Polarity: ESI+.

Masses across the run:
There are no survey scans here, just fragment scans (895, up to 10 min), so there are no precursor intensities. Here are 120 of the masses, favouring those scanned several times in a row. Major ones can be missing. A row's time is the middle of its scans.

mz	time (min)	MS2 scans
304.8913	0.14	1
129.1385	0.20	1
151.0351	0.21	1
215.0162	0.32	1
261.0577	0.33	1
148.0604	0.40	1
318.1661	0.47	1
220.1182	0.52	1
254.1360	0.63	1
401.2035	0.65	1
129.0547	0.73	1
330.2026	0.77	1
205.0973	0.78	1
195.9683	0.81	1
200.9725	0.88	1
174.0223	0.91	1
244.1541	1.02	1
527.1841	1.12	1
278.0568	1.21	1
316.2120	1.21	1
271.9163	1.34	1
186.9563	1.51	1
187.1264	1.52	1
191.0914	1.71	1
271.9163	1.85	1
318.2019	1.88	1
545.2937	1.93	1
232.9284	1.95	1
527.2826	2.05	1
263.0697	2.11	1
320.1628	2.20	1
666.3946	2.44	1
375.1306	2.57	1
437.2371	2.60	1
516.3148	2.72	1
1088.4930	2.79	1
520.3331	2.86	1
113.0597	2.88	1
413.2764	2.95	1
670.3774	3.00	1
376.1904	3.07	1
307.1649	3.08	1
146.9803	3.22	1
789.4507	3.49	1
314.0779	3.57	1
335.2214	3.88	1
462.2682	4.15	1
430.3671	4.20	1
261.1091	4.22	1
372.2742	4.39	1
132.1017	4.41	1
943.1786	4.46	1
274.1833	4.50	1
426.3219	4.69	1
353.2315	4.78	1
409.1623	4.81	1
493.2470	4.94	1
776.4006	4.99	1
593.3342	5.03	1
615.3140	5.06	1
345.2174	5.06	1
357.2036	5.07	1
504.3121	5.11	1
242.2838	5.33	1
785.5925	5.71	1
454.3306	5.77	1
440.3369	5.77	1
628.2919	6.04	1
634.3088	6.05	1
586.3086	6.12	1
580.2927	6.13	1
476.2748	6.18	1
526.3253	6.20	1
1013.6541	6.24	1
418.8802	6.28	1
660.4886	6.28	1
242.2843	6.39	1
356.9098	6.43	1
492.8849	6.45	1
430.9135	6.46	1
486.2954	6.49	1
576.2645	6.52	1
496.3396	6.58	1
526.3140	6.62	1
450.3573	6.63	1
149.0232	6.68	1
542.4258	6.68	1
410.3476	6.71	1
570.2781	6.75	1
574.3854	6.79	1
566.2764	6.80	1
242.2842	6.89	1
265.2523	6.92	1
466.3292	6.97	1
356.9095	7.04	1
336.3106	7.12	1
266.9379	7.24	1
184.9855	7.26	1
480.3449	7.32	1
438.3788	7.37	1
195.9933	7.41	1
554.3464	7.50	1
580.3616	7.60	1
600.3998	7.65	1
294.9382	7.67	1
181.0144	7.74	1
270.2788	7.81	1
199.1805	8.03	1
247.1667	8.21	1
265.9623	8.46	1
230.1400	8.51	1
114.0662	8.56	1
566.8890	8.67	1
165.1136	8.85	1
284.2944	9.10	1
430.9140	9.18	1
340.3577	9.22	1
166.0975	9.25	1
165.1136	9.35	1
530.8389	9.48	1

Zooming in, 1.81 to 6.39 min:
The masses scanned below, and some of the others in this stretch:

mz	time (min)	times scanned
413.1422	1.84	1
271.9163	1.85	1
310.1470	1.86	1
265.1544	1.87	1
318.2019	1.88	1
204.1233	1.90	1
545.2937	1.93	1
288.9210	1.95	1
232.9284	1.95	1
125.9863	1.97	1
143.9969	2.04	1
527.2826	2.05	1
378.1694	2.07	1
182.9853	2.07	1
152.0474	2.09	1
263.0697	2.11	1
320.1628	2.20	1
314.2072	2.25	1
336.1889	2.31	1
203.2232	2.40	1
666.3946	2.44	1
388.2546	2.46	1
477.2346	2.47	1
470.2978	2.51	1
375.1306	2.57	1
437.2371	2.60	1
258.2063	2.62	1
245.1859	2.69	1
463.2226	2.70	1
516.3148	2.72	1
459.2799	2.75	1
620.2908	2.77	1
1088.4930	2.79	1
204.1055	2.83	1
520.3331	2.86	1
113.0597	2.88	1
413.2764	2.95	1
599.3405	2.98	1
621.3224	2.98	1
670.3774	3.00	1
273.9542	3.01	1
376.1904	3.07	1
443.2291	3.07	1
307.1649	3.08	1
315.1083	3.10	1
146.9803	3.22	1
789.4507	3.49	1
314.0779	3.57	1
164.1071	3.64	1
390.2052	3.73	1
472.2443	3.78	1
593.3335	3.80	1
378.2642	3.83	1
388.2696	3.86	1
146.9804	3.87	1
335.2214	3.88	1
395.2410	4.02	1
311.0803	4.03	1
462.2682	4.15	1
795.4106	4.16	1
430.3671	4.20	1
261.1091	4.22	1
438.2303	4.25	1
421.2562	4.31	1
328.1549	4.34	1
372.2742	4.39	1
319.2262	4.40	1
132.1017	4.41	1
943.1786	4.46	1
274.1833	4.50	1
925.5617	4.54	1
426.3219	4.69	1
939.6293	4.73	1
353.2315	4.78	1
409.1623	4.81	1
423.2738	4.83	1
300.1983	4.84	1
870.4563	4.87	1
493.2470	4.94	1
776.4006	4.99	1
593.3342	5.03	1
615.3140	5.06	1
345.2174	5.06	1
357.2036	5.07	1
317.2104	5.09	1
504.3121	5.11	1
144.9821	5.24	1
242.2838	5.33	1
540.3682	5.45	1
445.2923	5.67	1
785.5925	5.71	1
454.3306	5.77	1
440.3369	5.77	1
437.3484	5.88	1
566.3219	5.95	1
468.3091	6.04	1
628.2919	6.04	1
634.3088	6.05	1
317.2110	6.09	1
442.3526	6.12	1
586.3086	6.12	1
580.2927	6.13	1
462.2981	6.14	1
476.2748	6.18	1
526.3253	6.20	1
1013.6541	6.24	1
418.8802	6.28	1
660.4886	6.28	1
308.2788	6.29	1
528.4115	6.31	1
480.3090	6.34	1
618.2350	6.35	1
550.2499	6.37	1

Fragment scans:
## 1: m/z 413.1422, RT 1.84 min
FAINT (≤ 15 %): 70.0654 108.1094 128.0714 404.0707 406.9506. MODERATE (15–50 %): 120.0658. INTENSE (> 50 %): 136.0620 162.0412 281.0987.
[M+H]+ of C15H20N6O8, probably N6-Threonylcarbamoyladenosine, CC(O)C(NC(=O)Nc1ncnc2c1ncn2C1OC(CO)C(O)C1O)C(=O)O. Estimated probability 0.76. Class: Purine nucleosides.
Possible structures for C15H20N6O8 [M+H]+ (probability): N6-Threonylcarbamoyladenosine, CC(O)C(NC(=O)Nc1ncnc2c1ncn2C1OC(CO)C(O)C1O)C(=O)O, p=76% | something else, p=24%
Assigned peaks: 70.0654 C4H8N+ | 120.0658 C4H10NO3+ | 128.0714 C6H10NO2+ | 136.0620 C5H6N5+ protonated adenine | 162.0412 C6H4N5O+

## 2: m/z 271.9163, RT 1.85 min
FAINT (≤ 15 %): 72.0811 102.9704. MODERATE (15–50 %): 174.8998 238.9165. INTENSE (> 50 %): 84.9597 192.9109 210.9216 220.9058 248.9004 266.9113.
Likely inorganic or metal-containing ion. Estimated probability 0.80.

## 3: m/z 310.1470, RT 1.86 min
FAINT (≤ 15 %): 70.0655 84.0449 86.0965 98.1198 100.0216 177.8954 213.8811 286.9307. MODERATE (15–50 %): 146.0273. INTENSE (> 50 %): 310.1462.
Best ion formula, uncertain: C16H24NO3S+. Estimated probability 0.51.
Possible structures for C16H23NO3S [M+H]+ (probability): CCC(C)(C)c1ccc(OCC2NC(C(=O)O)CS2)cc1, p=13% | Cc1ccc(C(C)(C)C)c(OCC2NC(C(=O)O)CS2)c1, p=6% | something else, p=81%
Assigned peaks: 70.0655 C4H8N+ | 84.0449 C4H6NO+ | 86.0965 C5H12N+ | 100.0216 C4H6NS+ | 146.0273 C5H8NO2S+ loss of C11H16O | 310.1462 C16H24NO3S+ (precursor)

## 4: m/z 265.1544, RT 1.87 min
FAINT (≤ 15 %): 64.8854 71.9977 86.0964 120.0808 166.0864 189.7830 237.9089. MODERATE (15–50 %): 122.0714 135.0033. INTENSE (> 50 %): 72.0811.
[M+H]+ of C14H20N2O3; probably Valylphenylalanine, CC(C)C(N)C(=O)NC(Cc1ccccc1)C(=O)O or a near isomer. Estimated probability 0.77.
Assigned peaks: 72.0811 C4H10N+ loss of C10H11NO3 | 86.0964 C5H12N+ loss of C9H9NO3 | 120.0808 C8H10N+ loss of C6H11NO3 | 166.0864 C9H12NO2+ loss of C5H9NO

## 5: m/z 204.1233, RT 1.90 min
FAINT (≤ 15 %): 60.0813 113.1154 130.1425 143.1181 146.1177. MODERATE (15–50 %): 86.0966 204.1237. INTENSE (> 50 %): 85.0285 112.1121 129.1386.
The ion is C9H18NO4+. Estimated probability 1.00.
Assigned peaks: 60.0813 C3H10N+ loss of C6H8O4 | 85.0285 C4H5O2+ loss of C5H13NO2 | 86.0966 C5H12N+ loss of C4H6O4 | 112.1121 C7H14N+ loss of C2H4O4 | 146.1177 C7H16NO2+ loss of C2H2O2 | 204.1237 C9H18NO4+ (precursor)

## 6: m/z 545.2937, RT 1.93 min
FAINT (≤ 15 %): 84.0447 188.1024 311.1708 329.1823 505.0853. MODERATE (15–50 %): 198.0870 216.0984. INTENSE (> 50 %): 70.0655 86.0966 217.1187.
Likely formula C23H40N6O9 ([M+H]+, ion C23H41N6O9+). Estimated probability 0.98.
Possible structures for C23H40N6O9 [M+H]+ (probability): CC(C)CC(NC(=O)C(NC(=O)C(N)CC(N)=O)C(C)O)C(=O)N1CCCC1C(=O)NC(C(=O)O)C(C)O, p=8% | CCC(C)C(NC(=O)C(NC(=O)C(N)CC(N)=O)C(C)O)C(=O)N1CCCC1C(=O)NC(C(=O)O)C(C)O (in silico), p=3% | something else, p=89%
Assigned peaks: 70.0655 C4H8N+ | 86.0966 C5H12N+ | 188.1024 C7H14N3O3+ | 198.0870 C8H12N3O3+ | 216.0984 C8H14N3O4+ | 217.1187 C9H17N2O4+ | 329.1823 C14H25N4O5+

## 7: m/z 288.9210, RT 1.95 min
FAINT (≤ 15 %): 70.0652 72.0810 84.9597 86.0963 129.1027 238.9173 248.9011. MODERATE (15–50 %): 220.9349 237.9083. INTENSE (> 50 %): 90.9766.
Likely inorganic or metal-containing ion. Estimated probability 0.80.

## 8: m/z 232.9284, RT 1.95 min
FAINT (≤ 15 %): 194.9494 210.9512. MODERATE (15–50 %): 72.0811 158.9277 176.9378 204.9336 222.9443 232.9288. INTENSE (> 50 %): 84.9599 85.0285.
Likely inorganic or metal-containing ion. Estimated probability 0.80.

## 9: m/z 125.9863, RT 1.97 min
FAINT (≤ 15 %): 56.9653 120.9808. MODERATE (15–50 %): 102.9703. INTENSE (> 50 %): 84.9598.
Likely calcium adduct ion: CaC3H4NO2+. Estimated probability 0.65.

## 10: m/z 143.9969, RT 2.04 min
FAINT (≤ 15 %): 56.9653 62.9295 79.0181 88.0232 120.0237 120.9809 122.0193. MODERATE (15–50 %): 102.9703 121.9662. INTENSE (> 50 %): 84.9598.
Likely inorganic or metal-containing ion. Estimated probability 0.80.

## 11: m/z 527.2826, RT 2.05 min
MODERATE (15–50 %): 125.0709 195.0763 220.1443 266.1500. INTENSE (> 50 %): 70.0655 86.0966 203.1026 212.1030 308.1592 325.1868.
Best ion formula, uncertain: C23H39N6O8+. Estimated probability 0.78.
Assigned peaks: 70.0655 C4H8N+ | 86.0966 C5H12N+ | 125.0709 C6H9N2O+ | 195.0763 C9H11N2O3+ | 203.1026 C8H15N2O4+ | 212.1030 C9H14N3O3+ | 220.1443 C12H18N3O+ | 266.1500 C13H20N3O3+

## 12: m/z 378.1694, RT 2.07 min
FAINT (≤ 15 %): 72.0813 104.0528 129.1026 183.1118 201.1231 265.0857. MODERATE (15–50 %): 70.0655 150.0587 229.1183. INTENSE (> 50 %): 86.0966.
Likely formula C15H27N3O6S ([M+H]+, ion C15H28N3O6S+). Estimated probability 0.99.
Possible structures for C15H27N3O6S [M+H]+ (probability): Ile-Asp-Met, CCC(C)C(N)C(=O)NC(CC(=O)O)C(=O)NC(CCSC)C(=O)O, p=50% | something else, p=50%
Assigned peaks: 70.0655 C4H8N+ | 72.0813 C4H10N+ | 86.0966 C5H12N+ | 104.0528 C4H10NS+ | 129.1026 C6H13N2O+ | 150.0587 C5H12NO2S+ | 201.1231 C9H17N2O3+ loss of C6H11NO3S | 229.1183 C10H17N2O4+ loss of C5H11NO2S | 265.0857 C9H17N2O5S+ loss of C6H11NO

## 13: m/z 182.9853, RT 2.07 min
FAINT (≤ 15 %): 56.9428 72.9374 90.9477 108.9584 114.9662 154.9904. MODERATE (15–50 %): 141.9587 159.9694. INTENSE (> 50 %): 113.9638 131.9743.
Likely inorganic or metal-containing ion. Estimated probability 0.80.

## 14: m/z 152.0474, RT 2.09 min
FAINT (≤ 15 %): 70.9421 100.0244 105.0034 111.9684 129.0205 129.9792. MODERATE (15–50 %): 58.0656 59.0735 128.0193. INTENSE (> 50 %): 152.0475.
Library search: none. Formula: undetermined. Fragments with one fitting formula: 58.0656 C3H8N+.

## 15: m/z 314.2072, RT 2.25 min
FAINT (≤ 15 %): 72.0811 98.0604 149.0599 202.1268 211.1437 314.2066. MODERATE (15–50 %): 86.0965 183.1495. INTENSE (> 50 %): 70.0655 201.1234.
Level 3: related to the [M+H]+ ion of diprotin A, CCC(C)C(N)C(=O)N1CCCC1C(=O)NC(C(=O)O)C(C)CC, with -C2H4 (-28.0313 Da). So [M+H]+ of C15H27N3O4.
Assigned peaks: 70.0655 C4H8N+ | 72.0811 C4H10N+ | 86.0965 C5H12N+ | 98.0604 C5H8NO+ | 183.1495 C10H19N2O+ loss of C5H9NO3 | 201.1234 C9H17N2O3+ loss of C6H11NO | 211.1437 C11H19N2O2+ loss of C4H9NO2 | 314.2066 C15H28N3O4+ (precursor)

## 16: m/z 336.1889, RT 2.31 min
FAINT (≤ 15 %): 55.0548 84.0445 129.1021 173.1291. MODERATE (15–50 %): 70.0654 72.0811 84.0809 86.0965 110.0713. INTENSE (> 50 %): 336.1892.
Comes out with scan 15, and together they fit one molecule, C15H27N3O4, as [M+H]+ there and [M+Na]+ here. That would make the ion C15H27N3NaO4+.
Assigned peaks: 55.0548 C4H7+ | 70.0654 C4H8N+ | 72.0811 C4H10N+ | 84.0445 C4H6NO+ | 84.0809 C5H10N+ | 86.0965 C5H12N+ | 110.0713 C5H8N3+ | 129.1021 C6H13N2O+ | 173.1291 C8H17N2O2+ loss of C7H10NNaO2 | 336.1892 C15H27N3NaO4+ (precursor)

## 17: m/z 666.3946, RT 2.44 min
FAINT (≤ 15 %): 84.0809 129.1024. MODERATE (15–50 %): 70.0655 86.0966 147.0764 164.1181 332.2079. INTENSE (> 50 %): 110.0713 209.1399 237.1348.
Likely formula C30H51N9O8 ([M+H]+, ion C30H52N9O8+). Estimated probability 0.93.
Assigned peaks: 70.0655 C4H8N+ | 84.0809 C5H10N+ | 86.0966 C5H12N+ | 110.0713 C5H8N3+ | 129.1024 C6H13N2O+ | 147.0764 C5H11N2O3+ | 164.1181 C9H14N3+ | 209.1399 C10H17N4O+ | 237.1348 C11H17N4O2+

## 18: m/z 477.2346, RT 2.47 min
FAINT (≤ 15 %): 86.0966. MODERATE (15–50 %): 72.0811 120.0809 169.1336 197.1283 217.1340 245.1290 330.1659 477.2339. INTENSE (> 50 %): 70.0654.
Likely formula C23H32N4O7 ([M+H]+, ion C23H33N4O7+). Estimated probability 1.00.
Possible structures for C23H32N4O7 [M+H]+ (probability): CC(C)C(NC(=O)C1CCCN1C(=O)C(N)Cc1ccccc1)C(=O)NC(CC(=O)O)C(=O)O (in silico), p=17% | something else, p=83%
Assigned peaks: 70.0654 C4H8N+ | 72.0811 C4H10N+ | 86.0966 C5H12N+ | 120.0809 C8H10N+ | 169.1336 C9H17N2O+ | 197.1283 C10H17N2O2+ | 217.1340 C13H17N2O+ | 245.1290 C14H17N2O2+ | 330.1659 C14H24N3O6+ loss of C9H9NO | 477.2339 C23H33N4O7+ (precursor)

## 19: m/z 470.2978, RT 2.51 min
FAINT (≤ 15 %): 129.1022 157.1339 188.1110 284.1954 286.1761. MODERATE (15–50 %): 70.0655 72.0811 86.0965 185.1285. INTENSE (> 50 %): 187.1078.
Likely formula C22H39N5O6 ([M+H]+, ion C22H40N5O6+). Estimated probability 0.95. Class: Polypeptides.
Assigned peaks: 70.0655 C4H8N+ | 72.0811 C4H10N+ | 86.0965 C5H12N+ | 129.1022 C6H13N2O+ | 157.1339 C8H17N2O+ | 185.1285 C9H17N2O2+ | 187.1078 C8H15N2O3+

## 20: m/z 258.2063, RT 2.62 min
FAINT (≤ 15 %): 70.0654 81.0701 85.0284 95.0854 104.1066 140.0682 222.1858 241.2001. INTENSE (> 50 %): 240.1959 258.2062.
Likely formula C14H27NO3 ([M+H]+, ion C14H28NO3+). Estimated probability 0.95.
Possible structures for C14H27NO3 [M+H]+ (probability): CC1NC(CCCCCCCC(=O)O)CCC1O, p=21% | something else, p=79%
Assigned peaks: 70.0654 C4H8N+ loss of C10H20O3 | 222.1858 C14H24NO+ loss of 2 H2O | 240.1959 C14H26NO2+ loss of H2O | 258.2062 C14H28NO3+ (precursor)

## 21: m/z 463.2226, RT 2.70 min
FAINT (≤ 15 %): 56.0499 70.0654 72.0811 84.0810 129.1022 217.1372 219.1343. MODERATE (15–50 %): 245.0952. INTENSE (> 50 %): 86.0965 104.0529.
The ion is C19H35N4O7S+. Estimated probability 0.92.
Assigned peaks: 56.0499 C3H6N+ | 70.0654 C4H8N+ | 72.0811 C4H10N+ | 86.0965 C5H12N+ | 104.0529 C4H10NS+ | 217.1372 C10H21N2OS+ | 219.1343 C9H19N2O4+ | 245.0952 C10H17N2O3S+

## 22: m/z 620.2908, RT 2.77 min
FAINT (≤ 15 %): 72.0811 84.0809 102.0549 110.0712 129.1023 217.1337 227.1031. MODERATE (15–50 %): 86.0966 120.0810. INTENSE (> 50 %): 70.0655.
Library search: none. Formula: undetermined. Fragments with one fitting formula: 129.1023 C6H13N2O+, 120.0810 C8H10N+, 110.0712 C5H8N3+, 102.0549 C4H8NO2+, 86.0966 C5H12N+, 84.0809 C5H10N+, 72.0811 C4H10N+, 70.0655 C4H8N+.

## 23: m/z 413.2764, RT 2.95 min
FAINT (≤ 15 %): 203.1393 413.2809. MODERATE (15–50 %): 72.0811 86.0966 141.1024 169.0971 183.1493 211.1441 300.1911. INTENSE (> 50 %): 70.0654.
Level 3: related to the [M+H]+ ion of diprotin A, CCC(C)C(N)C(=O)N1CCCC1C(=O)NC(C(=O)O)C(C)CC, with +C3H5NO (+71.0371 Da). That gives C20H36N4O5 ([M+H]+). The scaffold is a hypothesis.
Assigned peaks: 70.0654 C4H8N+ | 72.0811 C4H10N+ | 86.0966 C5H12N+ | 141.1024 C7H13N2O+ | 169.0971 C8H13N2O2+ | 183.1493 C10H19N2O+ | 203.1393 C9H19N2O3+ | 211.1441 C11H19N2O2+ | 300.1911 C14H26N3O4+ loss of C6H11NO | 413.2809 C20H37N4O5+ (precursor)

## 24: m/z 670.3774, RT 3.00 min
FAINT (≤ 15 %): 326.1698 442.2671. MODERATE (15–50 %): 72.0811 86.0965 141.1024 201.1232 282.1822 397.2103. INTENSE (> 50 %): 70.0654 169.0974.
Likely formula C30H51N7O10 ([M+H]+, ion C30H52N7O10+). Estimated probability 0.95.
Assigned peaks: 70.0654 C4H8N+ | 72.0811 C4H10N+ | 86.0965 C5H12N+ | 141.1024 C7H13N2O+ | 169.0974 C8H13N2O2+ | 201.1232 C9H17N2O3+ | 282.1822 C14H24N3O3+ | 397.2103 C20H31NO7+• | 442.2671 C20H36N5O6+

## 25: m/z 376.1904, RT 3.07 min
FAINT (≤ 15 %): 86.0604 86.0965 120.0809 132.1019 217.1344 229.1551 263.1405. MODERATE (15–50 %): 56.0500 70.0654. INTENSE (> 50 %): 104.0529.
Likely formula C16H29N3O5S ([M+H]+, ion C16H30N3O5S+). Estimated probability 0.95.
Assigned peaks: 56.0500 C3H6N+ | 70.0654 C4H8N+ | 86.0965 C5H12N+ | 104.0529 C4H10NS+ | 120.0809 C8H10N+ | 132.1019 C6H14NO2+ | 217.1344 C13H17N2O+ | 229.1551 C11H21N2O3+ loss of C5H9NO2S

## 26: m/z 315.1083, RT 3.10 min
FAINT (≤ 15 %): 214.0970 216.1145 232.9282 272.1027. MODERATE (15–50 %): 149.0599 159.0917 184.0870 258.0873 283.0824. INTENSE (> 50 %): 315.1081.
Likely formula C15H14N4O4 ([M+H]+, ion C15H15N4O4+). Estimated probability 0.95.
Assigned peaks: 149.0599 C9H9O2+ loss of C6H6N4O2 | 159.0917 C10H11N2+ loss of C5H4N2O4 | 184.0870 C11H10N3+ loss of C4H5NO4 | 214.0970 C12H12N3O+ loss of C3H3NO3 | 258.0873 C13H12N3O3+ loss of C2H3NO | 272.1027 C14H14N3O3+ loss of HNCO | 283.0824 C14H11N4O3+ loss of CH4O | 315.1081 C15H15N4O4+ (precursor)

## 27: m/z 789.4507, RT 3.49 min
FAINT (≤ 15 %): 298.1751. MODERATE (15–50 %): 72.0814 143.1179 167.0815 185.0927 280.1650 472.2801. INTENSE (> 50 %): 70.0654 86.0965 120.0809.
Likely formula C38H60N8O10 ([M+H]+, ion C38H61N8O10+). Estimated probability 0.93. Class: Polypeptides.
Assigned peaks: 70.0654 C4H8N+ | 72.0814 C4H10N+ | 86.0965 C5H12N+ | 120.0809 C8H10N+ | 143.1179 C7H15N2O+ | 167.0815 C8H11N2O2+ | 185.0927 C8H13N2O3+ | 280.1650 C14H22N3O3+ | 298.1751 C12H22N6O3+• | 472.2801 C26H38N3O5+

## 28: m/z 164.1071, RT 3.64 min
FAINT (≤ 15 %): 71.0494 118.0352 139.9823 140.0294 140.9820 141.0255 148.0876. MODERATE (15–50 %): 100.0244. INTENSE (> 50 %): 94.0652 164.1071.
Likely formula C10H13NO ([M+H]+, ion C10H14NO+). Estimated probability 0.96.
Possible structures for C10H13NO [M+H]+ (probability): N-phenylbutanamide, CCCC(=O)Nc1ccccc1, p=43% | 2-methyl-N-phenylpropanamide, CC(C)C(=O)Nc1ccccc1, p=3% | something else, p=54%
Assigned peaks: 71.0494 C4H7O+ loss of C6H7N | 94.0652 C6H8N+ loss of C4H6O | 164.1071 C10H14NO+ (precursor)

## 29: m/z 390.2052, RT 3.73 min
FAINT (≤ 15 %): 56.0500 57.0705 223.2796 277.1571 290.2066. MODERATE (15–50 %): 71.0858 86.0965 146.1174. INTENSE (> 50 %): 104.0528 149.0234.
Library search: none. Candidate ion formulas, none certain: C17H32N3O5S+ 0.45. Fragments with one fitting formula: 146.1174 C7H16NO2+, 86.0965 C5H12N+, 71.0858 C5H11+, 57.0705 C4H9+, 56.0500 C3H6N+.

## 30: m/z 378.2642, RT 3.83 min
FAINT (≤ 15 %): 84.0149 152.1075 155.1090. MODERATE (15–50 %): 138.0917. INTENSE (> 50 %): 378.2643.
Best ion formula, uncertain: C22H36NO4+. Estimated probability 0.86.
Possible structures for C22H35NO4 [M+H]+ (probability): CN(C)Cc1ccc(COC(=O)C(O)(C2CCCCC2)C2CCCCC2)o1, p=12% | CCOC(=O)C1(CCOC)CCN(C(C)CCc2ccc(OC)cc2)CC1, p=5% | CCOC(=O)COC1CCC2C3CCC4NC(=O)CCC4(C)C3CCC12C, p=5% | something else, p=78%
Assigned peaks: 138.0917 C8H12NO+ | 152.1075 C9H14NO+ | 378.2643 C22H36NO4+ (precursor)

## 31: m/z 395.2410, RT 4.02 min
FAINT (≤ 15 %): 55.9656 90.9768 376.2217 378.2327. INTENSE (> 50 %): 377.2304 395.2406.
The ion is C20H36NaO6+. Estimated probability 0.94.
Assigned peaks: 377.2304 C20H34NaO5+ loss of H2O | 395.2406 C20H36NaO6+ (precursor)

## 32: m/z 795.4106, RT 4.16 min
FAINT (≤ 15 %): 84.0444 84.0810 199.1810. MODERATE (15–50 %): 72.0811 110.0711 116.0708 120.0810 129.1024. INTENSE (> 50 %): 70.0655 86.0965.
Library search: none. Formula: undetermined. Fragments with one fitting formula: 129.1024 C6H13N2O+, 120.0810 C8H10N+, 116.0708 C5H10NO2+, 110.0711 C5H8N3+, 86.0965 C5H12N+, 84.0810 C5H10N+, 84.0444 C4H6NO+, 72.0811 C4H10N+, 70.0655 C4H8N+.

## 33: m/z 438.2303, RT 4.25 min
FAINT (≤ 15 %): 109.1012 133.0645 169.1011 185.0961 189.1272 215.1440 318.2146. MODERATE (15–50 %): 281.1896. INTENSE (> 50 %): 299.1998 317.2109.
The ion is C23H36NO5S+. Estimated probability 0.94.
Assigned peaks: 109.1012 C8H13+ | 133.0645 C9H9O+ | 169.1011 C13H13+ | 185.0961 C13H13O+ | 189.1272 C13H17O+ | 215.1440 C15H19O+ | 281.1896 C20H25O+ | 299.1998 C20H27O2+ loss of C3H9NO3S | 317.2109 C20H29O3+ loss of C3H7NO2S

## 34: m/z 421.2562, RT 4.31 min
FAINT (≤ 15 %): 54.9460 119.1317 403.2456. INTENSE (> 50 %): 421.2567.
The ion is C22H38NaO6+. Estimated probability 0.92.
Assigned peaks: 403.2456 C22H36NaO5+ loss of H2O | 421.2567 C22H38NaO6+ (precursor)

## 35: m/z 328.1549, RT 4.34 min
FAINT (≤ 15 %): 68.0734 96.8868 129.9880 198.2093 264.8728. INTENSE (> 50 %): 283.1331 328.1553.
Likely formula C14H27NO4S ([M+Na]+, ion C14H27NNaO4S+). Another ion of the same compound would help confirm this. Estimated probability 0.93.
Assigned peaks: 283.1331 C13H24NaO3S+ loss of CH3NO | 328.1553 C14H27NNaO4S+ (precursor)

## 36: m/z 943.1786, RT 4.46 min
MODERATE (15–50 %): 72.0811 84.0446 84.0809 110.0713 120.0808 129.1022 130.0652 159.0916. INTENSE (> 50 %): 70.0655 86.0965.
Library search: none. Formula: undetermined. Fragments with one fitting formula: 159.0916 C10H11N2+, 130.0652 C9H8N+, 129.1022 C6H13N2O+, 120.0808 C8H10N+, 110.0713 C5H8N3+, 86.0965 C5H12N+, 84.0809 C5H10N+, 84.0446 C4H6NO+, 72.0811 C4H10N+, 70.0655 C4H8N+.

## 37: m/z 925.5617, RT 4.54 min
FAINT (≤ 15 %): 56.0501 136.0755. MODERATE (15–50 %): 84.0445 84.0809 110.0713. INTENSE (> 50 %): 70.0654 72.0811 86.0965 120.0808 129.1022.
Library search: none. Formula: undetermined. Fragments with one fitting formula: 136.0755 C8H10NO+, 129.1022 C6H13N2O+, 120.0808 C8H10N+, 110.0713 C5H8N3+, 86.0965 C5H12N+, 84.0809 C5H10N+, 84.0445 C4H6NO+, 72.0811 C4H10N+, 70.0654 C4H8N+, 56.0501 C3H6N+.

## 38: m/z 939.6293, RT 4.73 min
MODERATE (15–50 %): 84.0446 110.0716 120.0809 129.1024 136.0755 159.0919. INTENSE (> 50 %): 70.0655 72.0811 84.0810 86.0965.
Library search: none. Formula: undetermined. Fragments with one fitting formula: 159.0919 C10H11N2+, 136.0755 C8H10NO+, 129.1024 C6H13N2O+, 120.0809 C8H10N+, 110.0716 C5H8N3+, 86.0965 C5H12N+, 84.0810 C5H10N+, 84.0446 C4H6NO+, 72.0811 C4H10N+, 70.0655 C4H8N+.

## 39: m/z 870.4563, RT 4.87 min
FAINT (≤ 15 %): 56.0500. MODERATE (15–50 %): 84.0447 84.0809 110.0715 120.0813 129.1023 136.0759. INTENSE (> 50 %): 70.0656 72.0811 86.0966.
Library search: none. Formula: undetermined. Fragments with one fitting formula: 136.0759 C8H10NO+, 129.1023 C6H13N2O+, 120.0813 C8H10N+, 110.0715 C5H8N3+, 86.0966 C5H12N+, 84.0809 C5H10N+, 84.0447 C4H6NO+, 72.0811 C4H10N+, 70.0656 C4H8N+, 56.0500 C3H6N+.

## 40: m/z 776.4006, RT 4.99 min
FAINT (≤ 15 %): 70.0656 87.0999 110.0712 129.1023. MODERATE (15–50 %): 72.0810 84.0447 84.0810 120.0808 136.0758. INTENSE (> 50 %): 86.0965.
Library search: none. Formula: undetermined. Fragments with one fitting formula: 136.0758 C8H10NO+, 129.1023 C6H13N2O+, 120.0808 C8H10N+, 110.0712 C5H8N3+, 86.0965 C5H12N+, 84.0810 C5H10N+, 84.0447 C4H6NO+, 72.0810 C4H10N+, 70.0656 C4H8N+.

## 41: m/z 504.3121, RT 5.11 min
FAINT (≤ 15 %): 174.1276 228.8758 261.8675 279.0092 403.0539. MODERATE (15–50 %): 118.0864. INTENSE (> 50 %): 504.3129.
Likely formula C27H47NO4S ([M+Na]+, ion C27H47NNaO4S+). Estimated probability 0.91. Class: Steroids and steroid derivatives. Another ion of the same compound would help confirm this.
Assigned peaks: 118.0864 C5H12NO2+ | 174.1276 C12H16N+ | 504.3129 C27H47NNaO4S+ (precursor)

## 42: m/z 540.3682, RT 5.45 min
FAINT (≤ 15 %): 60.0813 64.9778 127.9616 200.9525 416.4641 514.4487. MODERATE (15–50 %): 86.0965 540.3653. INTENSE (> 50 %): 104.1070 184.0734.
Likely formula C26H54NO8P ([M+H]+, ion C26H55NO8P+). A better scan would help confirm this. Estimated probability 0.71.
Assigned peaks: 86.0965 C5H12N+ | 104.1070 C5H14NO+ | 184.0734 C5H15NO4P+ | 540.3653 C26H55NO8P+ (precursor)

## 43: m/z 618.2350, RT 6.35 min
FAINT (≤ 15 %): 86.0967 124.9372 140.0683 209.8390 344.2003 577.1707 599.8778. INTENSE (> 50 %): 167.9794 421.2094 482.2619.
Likely formula C26H45NO10S2 ([M+Na]+, ion C26H45NNaO10S2+). A better scan would help confirm this. Estimated probability 0.82.
Possible structures for C26H45NO10S2 [M+Na]+ (probability): 3-Sulfocholyltaurine, CC(CCC(=O)NCCS(=O)(=O)O)C1CCC2C3C(O)CC4CC(OS(=O)(=O)O)CCC4(C)C3CC(O)C12C, p=11% | CC(CCC(=O)NCCS(=O)(=O)O)C1CCC2C3C(OS(=O)(=O)O)CC4CC(O)CCC4(C)C3CC(O)C12C, p=7% | CC(CCC(=O)NCCS(=O)(=O)O)C1CCC2C3C(OS(=O)(=O)O)C(O)C4CC(O)CCC4(C)C3CCC12C, p=6% | something else, p=76%
Assigned peaks: 86.0967 C5H12N+ | 124.9372 CHO3S2+ | 140.0683 C5H11NNaO2+ | 167.9794 C3H6NO3S2+ | 421.2094 C20H37O5S2+ loss of C6H8NNaO5 | 482.2619 C22H44NO6S2+ loss of C4HNaO4

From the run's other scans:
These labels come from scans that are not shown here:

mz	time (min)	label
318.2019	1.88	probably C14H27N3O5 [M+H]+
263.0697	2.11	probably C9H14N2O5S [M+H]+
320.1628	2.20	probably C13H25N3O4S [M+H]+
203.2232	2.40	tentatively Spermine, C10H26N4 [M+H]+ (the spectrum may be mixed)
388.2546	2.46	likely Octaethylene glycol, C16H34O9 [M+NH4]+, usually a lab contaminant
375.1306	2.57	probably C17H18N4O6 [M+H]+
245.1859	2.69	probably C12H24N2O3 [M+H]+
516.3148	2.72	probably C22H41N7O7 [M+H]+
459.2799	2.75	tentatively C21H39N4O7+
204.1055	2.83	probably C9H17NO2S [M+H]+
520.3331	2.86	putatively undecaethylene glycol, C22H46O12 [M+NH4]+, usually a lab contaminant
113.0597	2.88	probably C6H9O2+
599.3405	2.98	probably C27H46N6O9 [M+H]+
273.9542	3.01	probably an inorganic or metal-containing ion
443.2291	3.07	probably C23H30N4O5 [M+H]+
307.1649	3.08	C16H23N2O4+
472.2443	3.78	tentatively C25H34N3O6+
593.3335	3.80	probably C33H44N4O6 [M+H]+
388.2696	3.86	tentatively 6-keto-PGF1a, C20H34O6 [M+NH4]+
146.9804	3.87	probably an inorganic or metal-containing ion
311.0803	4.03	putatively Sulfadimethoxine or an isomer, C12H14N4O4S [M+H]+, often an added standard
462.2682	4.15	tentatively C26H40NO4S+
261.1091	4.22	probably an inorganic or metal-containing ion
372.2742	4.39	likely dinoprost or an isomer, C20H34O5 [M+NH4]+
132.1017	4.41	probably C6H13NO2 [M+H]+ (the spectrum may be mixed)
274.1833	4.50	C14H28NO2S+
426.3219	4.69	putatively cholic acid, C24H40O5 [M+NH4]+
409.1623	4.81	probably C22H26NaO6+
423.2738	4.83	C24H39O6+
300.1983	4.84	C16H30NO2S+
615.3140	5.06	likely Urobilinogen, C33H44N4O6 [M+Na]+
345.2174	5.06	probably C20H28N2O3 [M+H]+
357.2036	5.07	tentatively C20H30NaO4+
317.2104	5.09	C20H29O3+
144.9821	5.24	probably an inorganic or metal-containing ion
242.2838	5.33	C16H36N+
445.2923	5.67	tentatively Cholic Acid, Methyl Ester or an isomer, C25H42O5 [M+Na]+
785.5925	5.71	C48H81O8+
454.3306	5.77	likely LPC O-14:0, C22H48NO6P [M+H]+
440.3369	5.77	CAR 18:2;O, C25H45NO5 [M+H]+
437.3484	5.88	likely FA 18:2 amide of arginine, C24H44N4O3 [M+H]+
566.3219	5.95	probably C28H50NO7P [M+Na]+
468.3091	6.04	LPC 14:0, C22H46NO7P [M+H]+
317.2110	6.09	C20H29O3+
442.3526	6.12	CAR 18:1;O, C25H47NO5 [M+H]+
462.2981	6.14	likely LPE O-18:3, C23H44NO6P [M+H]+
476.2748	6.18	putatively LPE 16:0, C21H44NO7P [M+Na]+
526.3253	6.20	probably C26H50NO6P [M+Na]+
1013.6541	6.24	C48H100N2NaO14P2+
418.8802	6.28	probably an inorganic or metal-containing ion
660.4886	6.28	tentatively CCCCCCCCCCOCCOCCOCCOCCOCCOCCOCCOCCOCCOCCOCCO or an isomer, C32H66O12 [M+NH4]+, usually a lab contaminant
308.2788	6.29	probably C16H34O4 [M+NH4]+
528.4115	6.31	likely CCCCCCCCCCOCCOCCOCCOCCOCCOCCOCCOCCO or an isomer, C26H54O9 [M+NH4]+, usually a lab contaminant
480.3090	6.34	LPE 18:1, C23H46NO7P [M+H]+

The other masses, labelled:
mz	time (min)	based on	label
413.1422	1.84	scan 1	likely N6-Threonylcarbamoyladenosine, C15H20N6O8 [M+H]+
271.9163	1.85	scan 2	probably an inorganic or metal-containing ion
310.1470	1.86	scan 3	tentatively C16H24NO3S+
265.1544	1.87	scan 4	likely Valylphenylalanine or an isomer, C14H20N2O3 [M+H]+
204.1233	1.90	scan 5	C9H18NO4+
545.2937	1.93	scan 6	probably C23H40N6O9 [M+H]+
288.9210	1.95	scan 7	probably an inorganic or metal-containing ion
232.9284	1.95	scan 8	probably an inorganic or metal-containing ion
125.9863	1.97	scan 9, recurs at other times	probably a calcium adduct ion (perhaps background, or a peak's tail)
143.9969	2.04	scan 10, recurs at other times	probably an inorganic or metal-containing ion (perhaps background, or a peak's tail)
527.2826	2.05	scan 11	tentatively C23H39N6O8+
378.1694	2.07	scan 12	probably C15H27N3O6S [M+H]+
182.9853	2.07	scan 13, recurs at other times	probably an inorganic or metal-containing ion (perhaps background, or a peak's tail)
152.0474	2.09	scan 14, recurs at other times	unassigned (perhaps background, or a peak's tail)
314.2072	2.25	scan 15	probably C15H27N3O4 [M+H]+
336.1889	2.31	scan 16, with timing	probably [M+Na]+ of the molecule that gives 314.2072 (C15H27N3O4)
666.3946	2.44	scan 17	probably C30H51N9O8 [M+H]+
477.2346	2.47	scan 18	probably C23H32N4O7 [M+H]+
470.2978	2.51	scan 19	probably C22H39N5O6 [M+H]+
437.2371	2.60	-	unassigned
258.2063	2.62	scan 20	probably C14H27NO3 [M+H]+
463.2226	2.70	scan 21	C19H35N4O7S+
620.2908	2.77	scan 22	unassigned
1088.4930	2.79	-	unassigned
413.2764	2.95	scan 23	probably C20H36N4O5 [M+H]+
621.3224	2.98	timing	probably [M+Na]+ of the molecule that gives 599.3405 (C27H46N6O9)
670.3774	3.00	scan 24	probably C30H51N7O10 [M+H]+
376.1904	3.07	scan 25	probably C16H29N3O5S [M+H]+
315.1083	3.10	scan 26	probably C15H14N4O4 [M+H]+
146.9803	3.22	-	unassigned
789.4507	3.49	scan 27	probably C38H60N8O10 [M+H]+
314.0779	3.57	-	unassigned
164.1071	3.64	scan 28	probably C10H13NO [M+H]+
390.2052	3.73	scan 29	unassigned
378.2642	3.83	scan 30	tentatively C22H36NO4+
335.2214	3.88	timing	probably [M+H-2H2O]+ of the molecule that gives 388.2696 (tentatively 6-keto-PGF1a)
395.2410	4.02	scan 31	C20H36NaO6+
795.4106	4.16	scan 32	unassigned
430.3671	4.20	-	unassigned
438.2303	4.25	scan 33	C23H36NO5S+
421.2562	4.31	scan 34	C22H38NaO6+
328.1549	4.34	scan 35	probably C14H27NO4S [M+Na]+
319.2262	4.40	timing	probably [M+H-2H2O]+ of the molecule that gives 372.2742 (likely dinoprost or an isomer)
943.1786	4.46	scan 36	unassigned
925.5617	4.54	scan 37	unassigned
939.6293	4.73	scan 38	unassigned
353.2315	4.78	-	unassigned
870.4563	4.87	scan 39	unassigned
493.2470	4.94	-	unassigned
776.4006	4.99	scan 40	unassigned
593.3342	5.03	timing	probably [M+H]+ of the molecule that gives 615.3140 (likely Urobilinogen)
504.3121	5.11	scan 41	probably C27H47NO4S [M+Na]+
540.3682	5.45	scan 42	probably C26H54NO8P [M+H]+
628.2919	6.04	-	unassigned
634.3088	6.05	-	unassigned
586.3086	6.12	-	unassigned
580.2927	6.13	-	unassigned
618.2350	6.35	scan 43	probably C26H45NO10S2 [M+Na]+
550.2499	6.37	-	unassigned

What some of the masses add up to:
- At 2.25 min, 2 masses probably come from one molecule, C15H27N3O4: 314.2072 [M+H]+ and 336.1889 [M+Na]+.
- At 2.98 min, 2 masses probably come from one molecule, C27H46N6O9: 599.3405 [M+H]+ and 621.3224 [M+Na]+.
- At 3.86 min, 2 masses probably come from one molecule, tentatively 6-keto-PGF1a (C20H34O6): 388.2696 [M+NH4]+ and 335.2214 [M+H-2H2O]+.
- At 4.39 min, 2 masses probably come from one molecule, likely dinoprost or an isomer (C20H34O5): 372.2742 [M+NH4]+ and 319.2262 [M+H-2H2O]+.
- At 5.06 min, 2 masses probably come from one molecule, likely Urobilinogen (C33H44N4O6): 615.3140 [M+Na]+ and 593.3342 [M+H]+.